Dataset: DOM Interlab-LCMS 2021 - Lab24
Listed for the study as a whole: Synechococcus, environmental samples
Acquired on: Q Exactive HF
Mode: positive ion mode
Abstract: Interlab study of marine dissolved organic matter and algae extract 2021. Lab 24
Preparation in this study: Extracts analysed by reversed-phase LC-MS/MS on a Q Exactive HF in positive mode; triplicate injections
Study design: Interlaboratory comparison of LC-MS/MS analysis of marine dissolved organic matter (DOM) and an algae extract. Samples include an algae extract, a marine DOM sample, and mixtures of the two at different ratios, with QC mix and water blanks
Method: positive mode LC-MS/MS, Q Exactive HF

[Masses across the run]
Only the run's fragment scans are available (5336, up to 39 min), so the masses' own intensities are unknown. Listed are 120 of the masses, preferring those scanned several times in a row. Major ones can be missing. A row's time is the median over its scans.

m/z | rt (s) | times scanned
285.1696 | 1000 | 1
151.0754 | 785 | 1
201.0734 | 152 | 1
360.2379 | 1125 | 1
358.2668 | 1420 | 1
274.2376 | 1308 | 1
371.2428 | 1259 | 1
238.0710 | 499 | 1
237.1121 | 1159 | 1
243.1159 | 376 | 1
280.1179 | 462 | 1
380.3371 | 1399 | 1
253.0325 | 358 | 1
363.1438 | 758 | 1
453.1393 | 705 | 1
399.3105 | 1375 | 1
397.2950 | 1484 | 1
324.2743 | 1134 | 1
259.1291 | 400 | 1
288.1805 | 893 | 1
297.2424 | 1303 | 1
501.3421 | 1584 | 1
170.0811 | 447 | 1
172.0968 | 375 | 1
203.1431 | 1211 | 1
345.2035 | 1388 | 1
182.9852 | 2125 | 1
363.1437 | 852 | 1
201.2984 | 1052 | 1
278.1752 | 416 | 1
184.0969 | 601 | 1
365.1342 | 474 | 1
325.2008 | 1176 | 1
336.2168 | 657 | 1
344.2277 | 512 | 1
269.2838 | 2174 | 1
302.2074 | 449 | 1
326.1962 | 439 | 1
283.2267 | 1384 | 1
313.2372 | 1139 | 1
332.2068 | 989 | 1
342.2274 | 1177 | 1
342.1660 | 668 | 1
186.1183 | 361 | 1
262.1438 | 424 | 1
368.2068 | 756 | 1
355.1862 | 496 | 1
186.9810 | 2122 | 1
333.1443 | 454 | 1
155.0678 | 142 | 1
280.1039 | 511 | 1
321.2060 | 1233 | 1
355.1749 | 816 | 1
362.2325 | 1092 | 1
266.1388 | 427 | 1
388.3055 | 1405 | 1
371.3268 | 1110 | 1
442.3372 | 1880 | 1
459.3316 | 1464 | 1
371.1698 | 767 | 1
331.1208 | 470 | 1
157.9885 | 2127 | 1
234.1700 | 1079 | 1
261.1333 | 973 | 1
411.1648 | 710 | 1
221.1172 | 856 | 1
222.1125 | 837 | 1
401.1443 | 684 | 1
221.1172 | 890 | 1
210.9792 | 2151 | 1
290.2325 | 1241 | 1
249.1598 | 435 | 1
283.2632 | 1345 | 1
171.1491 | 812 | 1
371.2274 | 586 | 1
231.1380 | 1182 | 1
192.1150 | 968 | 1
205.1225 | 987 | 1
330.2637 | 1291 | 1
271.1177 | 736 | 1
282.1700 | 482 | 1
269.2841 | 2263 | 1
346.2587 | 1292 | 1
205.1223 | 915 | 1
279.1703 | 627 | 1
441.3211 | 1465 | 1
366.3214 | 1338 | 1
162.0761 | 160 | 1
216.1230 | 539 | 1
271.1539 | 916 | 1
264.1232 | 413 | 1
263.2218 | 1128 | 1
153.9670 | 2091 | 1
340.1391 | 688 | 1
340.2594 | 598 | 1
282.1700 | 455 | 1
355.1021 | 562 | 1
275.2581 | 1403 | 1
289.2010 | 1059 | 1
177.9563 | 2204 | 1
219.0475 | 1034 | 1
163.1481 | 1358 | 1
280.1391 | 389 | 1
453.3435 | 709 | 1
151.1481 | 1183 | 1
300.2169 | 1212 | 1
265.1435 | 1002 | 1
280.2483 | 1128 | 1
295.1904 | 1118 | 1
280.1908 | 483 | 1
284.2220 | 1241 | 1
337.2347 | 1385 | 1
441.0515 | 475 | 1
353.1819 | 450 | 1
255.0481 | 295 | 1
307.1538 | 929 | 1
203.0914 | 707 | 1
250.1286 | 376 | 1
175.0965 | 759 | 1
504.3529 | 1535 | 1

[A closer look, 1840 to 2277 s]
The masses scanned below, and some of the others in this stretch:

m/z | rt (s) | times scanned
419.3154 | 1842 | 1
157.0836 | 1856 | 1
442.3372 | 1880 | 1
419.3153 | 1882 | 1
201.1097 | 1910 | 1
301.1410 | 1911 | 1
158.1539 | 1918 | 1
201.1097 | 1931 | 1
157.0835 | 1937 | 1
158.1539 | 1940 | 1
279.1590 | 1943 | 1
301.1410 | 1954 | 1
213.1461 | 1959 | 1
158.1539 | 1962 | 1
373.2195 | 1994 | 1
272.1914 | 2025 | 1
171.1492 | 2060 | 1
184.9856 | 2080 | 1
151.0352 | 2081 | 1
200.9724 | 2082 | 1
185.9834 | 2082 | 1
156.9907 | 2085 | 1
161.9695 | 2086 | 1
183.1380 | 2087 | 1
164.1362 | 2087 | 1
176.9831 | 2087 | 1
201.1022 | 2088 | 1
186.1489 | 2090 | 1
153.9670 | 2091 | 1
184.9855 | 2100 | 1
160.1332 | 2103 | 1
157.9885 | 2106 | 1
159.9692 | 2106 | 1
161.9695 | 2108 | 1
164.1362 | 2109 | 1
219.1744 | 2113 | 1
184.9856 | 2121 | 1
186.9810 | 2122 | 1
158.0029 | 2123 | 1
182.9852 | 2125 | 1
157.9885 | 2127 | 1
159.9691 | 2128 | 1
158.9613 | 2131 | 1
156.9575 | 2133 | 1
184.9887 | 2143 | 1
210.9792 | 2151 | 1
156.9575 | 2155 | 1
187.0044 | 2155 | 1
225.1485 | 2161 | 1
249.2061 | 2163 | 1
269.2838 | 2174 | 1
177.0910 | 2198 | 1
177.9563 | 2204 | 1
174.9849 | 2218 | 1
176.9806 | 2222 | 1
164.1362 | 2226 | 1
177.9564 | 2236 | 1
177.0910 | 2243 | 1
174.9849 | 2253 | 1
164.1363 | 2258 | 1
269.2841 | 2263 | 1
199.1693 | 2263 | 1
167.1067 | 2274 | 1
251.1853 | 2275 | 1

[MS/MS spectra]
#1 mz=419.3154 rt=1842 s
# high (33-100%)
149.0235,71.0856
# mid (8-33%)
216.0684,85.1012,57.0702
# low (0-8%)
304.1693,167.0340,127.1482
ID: Tentative formulas, best first: C26H43O4+, score 0.88. Under C26H43O4+: fragment formulas: 167.0340 C8H7O4+, 149.0235 C8H5O3+, 127.1482 C9H19+, 85.1012 C6H13+, 71.0856 C5H11+, 57.0702 C4H9+. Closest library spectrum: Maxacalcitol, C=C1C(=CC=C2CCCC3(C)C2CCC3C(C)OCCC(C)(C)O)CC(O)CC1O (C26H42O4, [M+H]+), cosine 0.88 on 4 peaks; too weak to name it. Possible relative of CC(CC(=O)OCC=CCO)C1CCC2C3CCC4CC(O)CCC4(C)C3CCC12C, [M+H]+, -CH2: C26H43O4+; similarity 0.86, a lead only.

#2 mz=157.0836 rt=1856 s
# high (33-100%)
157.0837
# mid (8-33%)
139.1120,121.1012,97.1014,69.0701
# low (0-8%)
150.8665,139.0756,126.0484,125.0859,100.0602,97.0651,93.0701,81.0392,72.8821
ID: Ion formula probably C6H14NaO3+. This spectrum alone may not be enough to confirm it.

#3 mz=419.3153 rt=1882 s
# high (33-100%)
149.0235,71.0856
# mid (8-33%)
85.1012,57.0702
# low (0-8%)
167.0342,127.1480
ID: Tentative formulas, best first: C26H43O4+, score 0.80. Top candidate: [M+H]+ of C26H42O4. Under C26H43O4+: peaks explained: 167.0342 C8H7O4+, 149.0235 C8H5O3+, 127.1480 C9H19+, 85.1012 C6H13+, 71.0856 C5H11+, 57.0702 C4H9+. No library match. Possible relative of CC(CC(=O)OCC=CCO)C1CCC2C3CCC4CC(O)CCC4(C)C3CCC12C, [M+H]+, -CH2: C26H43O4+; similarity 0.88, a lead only.

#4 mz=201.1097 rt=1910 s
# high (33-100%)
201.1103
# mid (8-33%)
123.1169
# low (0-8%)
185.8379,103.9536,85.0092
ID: Ion formula probably C8H18NaO4+. This scan alone may not settle the call.

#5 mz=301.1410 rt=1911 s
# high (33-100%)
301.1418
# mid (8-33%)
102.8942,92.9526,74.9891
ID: Ion formula C16H22NaO4+; adduct and structure open. Another ion of the same compound would help confirm this.

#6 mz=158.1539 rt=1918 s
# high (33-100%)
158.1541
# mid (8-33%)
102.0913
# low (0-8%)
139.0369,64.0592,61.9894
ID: Ion C9H20NO+, likely [M+H]+ of C9H19NO; structure open.

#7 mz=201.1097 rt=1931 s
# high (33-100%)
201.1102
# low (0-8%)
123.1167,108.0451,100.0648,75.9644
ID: Ion formula probably C8H18NaO4+. This scan alone may not settle the call.

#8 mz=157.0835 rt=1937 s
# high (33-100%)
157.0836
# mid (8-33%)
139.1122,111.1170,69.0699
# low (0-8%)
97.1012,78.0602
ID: Ion formula probably C6H14NaO3+. This spectrum alone may not be enough to confirm it.

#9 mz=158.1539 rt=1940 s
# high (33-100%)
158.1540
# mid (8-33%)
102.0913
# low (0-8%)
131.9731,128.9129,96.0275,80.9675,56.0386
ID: Ion C9H20NO+, likely [M+H]+ of C9H19NO; structure open.

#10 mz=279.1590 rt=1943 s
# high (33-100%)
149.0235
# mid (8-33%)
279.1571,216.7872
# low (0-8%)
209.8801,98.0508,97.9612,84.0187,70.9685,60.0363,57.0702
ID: Tentatively Diisobutyl phthalate, CC(C)COC(=O)c1ccccc1C(=O)OCC(C)C or a related isomer (C16H22O4, [M+H]+). Class: Benzene and substituted derivatives.
Fragment ions: 57.0702 = C4H9+; 149.0235 = C8H5O3+; 279.1571 = C16H23O4+ precursor

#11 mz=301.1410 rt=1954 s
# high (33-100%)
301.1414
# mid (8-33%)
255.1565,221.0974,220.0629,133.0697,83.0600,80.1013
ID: Ion formula C16H22NaO4+; adduct and structure open. Another ion of the same compound would help confirm this.

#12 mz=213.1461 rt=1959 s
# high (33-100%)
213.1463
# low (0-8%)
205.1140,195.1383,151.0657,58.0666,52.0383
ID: Ion formula C10H22NaO3+; adduct and structure open. Another ion of the same compound would help confirm this.

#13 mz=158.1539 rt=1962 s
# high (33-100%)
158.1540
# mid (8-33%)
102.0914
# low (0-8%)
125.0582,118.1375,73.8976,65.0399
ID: Ion C9H20NO+, likely [M+H]+ of C9H19NO; structure open.

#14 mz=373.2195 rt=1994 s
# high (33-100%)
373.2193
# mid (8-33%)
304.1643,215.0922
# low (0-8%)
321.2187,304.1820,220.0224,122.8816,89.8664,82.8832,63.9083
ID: No confident formula. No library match.

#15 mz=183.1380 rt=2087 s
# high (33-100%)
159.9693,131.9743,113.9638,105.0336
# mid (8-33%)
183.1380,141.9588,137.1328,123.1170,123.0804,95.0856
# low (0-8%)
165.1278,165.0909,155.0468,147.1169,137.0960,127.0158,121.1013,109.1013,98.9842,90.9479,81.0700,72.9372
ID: Ion C11H19O2+, likely [M+H]+ of C11H18O2; structure open. Some main peaks are unassigned, so the spectrum may be mixed.

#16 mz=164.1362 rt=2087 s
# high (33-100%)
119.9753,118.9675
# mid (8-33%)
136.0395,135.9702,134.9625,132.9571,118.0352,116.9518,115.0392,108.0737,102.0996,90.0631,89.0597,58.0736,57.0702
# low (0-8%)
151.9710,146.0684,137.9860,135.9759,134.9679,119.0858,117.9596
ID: No confident formula. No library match.

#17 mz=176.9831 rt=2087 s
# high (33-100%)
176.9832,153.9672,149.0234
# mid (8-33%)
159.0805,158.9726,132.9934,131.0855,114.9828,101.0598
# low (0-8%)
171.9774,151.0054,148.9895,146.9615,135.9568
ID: Neutral losses: H2O to 158.9726, CO2 to 132.9934. No confident formula. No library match.

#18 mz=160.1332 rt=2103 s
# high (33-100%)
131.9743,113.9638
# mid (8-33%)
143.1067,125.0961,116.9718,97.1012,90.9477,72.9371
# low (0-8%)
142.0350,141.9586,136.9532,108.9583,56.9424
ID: Ion formula probably C8H18NO2+. Some main peaks are unassigned, so the spectrum may be mixed.

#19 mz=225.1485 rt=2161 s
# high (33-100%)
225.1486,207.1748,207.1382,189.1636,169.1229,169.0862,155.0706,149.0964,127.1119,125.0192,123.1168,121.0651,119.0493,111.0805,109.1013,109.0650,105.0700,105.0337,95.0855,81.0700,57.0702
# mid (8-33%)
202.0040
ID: Ion C13H21O3+, likely [M+H]+ of C13H20O3; structure open.
Fragment ions: 57.0702 = C4H9+; 81.0700 = C6H9+; 95.0855 = C7H11+; 105.0337 = C7H5O+; 105.0700 = C8H9+; 109.0650 = C7H9O+; 109.1013 = C8H13+; 111.0805 = C7H11O+; 119.0493 = C8H7O+; 121.0651 = C8H9O+; 123.1168 = C9H15+; 127.1119 = C8H15O+ (loss of C5H6O2); 149.0964 = C10H13O+ (loss of C3H8O2); 155.0706 = C8H11O3+ (loss of C5H10); 169.0862 = C9H13O3+ (loss of C4H8); 169.1229 = C10H17O2+ (loss of C3H4O); 207.1382 = C13H19O2+ (loss of H2O); 225.1486 = C13H21O3+ precursor
Candidates for C13H20O3 [M+H]+, with the chance of each: Furfuryl octanoate, CCCCCCCC(=O)OCc1ccco1 0.12; something else 0.88

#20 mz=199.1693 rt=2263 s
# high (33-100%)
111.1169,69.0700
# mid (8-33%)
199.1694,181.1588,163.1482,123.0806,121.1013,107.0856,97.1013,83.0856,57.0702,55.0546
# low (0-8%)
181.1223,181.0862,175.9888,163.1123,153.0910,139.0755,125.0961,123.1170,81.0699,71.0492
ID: Ion C12H23O2+, likely [M+H]+ of C12H22O2; structure open.
Fragment ions: 55.0546 = C4H7+; 57.0702 = C4H9+; 69.0700 = C5H9+; 71.0492 = C4H7O+; 81.0699 = C6H9+; 83.0856 = C6H11+; 97.1013 = C7H13+; 107.0856 = C8H11+; 111.1169 = C8H15+ (loss of C4H8O2); 121.1013 = C9H13+; 123.1170 = C9H15+ (loss of C3H8O2); 125.0961 = C8H13O+ (loss of C4H10O); 163.1482 = C12H19+ (loss of 2 H2O); 181.1588 = C12H21O+ (loss of H2O); 199.1694 = C12H23O2+ precursor

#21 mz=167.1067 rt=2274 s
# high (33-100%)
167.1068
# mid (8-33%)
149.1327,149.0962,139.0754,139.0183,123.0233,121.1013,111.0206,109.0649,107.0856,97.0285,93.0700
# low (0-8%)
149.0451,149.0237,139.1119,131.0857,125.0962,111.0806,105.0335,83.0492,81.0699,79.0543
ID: Ion C10H15O2+, likely [M+H]+ of C10H14O2; structure open.
Fragment ions: 79.0543 = C6H7+ (loss of C4H8O2); 81.0699 = C6H9+ (loss of C4H6O2); 83.0492 = C5H7O+ (loss of C5H8O); 93.0700 = C7H9+ (loss of C3H6O2); 97.0285 = C5H5O2+ (loss of C5H10); 105.0335 = C7H5O+; 107.0856 = C8H11+ (loss of C2H4O2); 109.0649 = C7H9O+ (loss of C3H6O); 111.0806 = C7H11O+ (loss of C3H4O); 121.1013 = C9H13+ (loss of CH2O2); 125.0962 = C8H13O+ (loss of C2H2O); 131.0857 = C10H11+ (loss of 2 H2O); 139.0754 = C8H11O2+ (loss of C2H4); 139.1119 = C9H15O+ (loss of CO); 149.0962 = C10H13O+ (loss of H2O); 167.1068 = C10H15O2+ precursor

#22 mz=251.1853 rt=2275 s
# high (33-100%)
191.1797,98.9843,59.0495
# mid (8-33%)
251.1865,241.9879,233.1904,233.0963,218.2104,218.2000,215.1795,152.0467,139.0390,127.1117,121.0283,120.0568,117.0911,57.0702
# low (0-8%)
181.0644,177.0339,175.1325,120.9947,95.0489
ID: Tentatively Tetrapropylene glycol, CC(O)COC(C)COC(C)COC(C)CO or a related isomer (C12H26O5, [M+H]+).

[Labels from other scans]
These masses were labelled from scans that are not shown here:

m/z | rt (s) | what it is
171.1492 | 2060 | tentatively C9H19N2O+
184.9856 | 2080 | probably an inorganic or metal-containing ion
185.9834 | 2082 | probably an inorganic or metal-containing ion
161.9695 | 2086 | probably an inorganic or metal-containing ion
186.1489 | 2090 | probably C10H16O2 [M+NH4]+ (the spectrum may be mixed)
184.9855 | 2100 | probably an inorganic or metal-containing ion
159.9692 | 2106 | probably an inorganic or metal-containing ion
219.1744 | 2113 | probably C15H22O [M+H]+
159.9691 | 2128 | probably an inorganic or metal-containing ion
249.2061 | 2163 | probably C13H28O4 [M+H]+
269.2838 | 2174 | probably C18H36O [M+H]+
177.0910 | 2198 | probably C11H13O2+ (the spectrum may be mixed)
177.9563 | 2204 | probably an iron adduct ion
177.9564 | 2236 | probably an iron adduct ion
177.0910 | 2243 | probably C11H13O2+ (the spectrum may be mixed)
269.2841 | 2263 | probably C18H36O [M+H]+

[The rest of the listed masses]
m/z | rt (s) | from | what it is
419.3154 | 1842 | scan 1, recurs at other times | unknown (perhaps background, or a peak's tail)
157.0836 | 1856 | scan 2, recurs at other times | tentatively C6H14NaO3+ (perhaps background, or a peak's tail)
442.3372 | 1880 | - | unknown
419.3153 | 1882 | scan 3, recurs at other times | unknown (perhaps background, or a peak's tail)
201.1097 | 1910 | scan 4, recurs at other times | tentatively C8H18NaO4+ (perhaps background, or a peak's tail)
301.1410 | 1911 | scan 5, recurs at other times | probably C16H22NaO4+ (perhaps background, or a peak's tail)
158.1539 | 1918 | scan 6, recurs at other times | probably C9H19NO [M+H]+ (perhaps background, or a peak's tail)
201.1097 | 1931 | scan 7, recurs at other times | tentatively C8H18NaO4+ (perhaps background, or a peak's tail)
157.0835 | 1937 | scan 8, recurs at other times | tentatively C6H14NaO3+ (perhaps background, or a peak's tail)
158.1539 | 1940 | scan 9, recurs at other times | probably C9H19NO [M+H]+ (perhaps background, or a peak's tail)
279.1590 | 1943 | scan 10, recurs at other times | tentatively Diisobutyl phthalate or an isomer, C16H22O4 [M+H]+, usually a lab contaminant (perhaps background, or a peak's tail)
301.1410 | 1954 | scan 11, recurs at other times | probably C16H22NaO4+ (perhaps background, or a peak's tail)
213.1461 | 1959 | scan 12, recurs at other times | probably C10H22NaO3+ (perhaps background, or a peak's tail)
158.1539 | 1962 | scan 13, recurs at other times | probably C9H19NO [M+H]+ (perhaps background, or a peak's tail)
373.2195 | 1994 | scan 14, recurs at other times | unknown (perhaps background, or a peak's tail)
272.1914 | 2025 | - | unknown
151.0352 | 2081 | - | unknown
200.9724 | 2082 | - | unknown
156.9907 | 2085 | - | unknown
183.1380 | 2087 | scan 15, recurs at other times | probably C11H18O2 [M+H]+ (the spectrum may be mixed) (perhaps background, or a peak's tail)
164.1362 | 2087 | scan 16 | unknown
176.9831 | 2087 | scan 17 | unknown
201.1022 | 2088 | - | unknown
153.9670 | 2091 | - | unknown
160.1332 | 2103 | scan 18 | tentatively C8H18NO2+ (the spectrum may be mixed)
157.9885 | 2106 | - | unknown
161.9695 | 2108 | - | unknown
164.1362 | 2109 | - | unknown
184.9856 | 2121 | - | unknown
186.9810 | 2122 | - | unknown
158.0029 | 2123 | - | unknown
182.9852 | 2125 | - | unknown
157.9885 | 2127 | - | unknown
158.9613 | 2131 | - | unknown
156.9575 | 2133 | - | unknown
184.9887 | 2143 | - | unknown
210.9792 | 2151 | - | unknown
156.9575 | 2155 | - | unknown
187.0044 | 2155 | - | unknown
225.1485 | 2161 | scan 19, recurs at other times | probably C13H20O3 [M+H]+ (perhaps background, or a peak's tail)
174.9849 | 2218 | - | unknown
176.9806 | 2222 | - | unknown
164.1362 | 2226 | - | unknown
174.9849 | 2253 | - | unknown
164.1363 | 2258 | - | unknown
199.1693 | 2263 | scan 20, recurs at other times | probably C12H22O2 [M+H]+ (perhaps background, or a peak's tail)
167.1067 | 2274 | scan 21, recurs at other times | probably C10H14O2 [M+H]+ (perhaps background, or a peak's tail)
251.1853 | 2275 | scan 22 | tentatively Tetrapropylene glycol or an isomer, C12H26O5 [M+H]+, usually a lab contaminant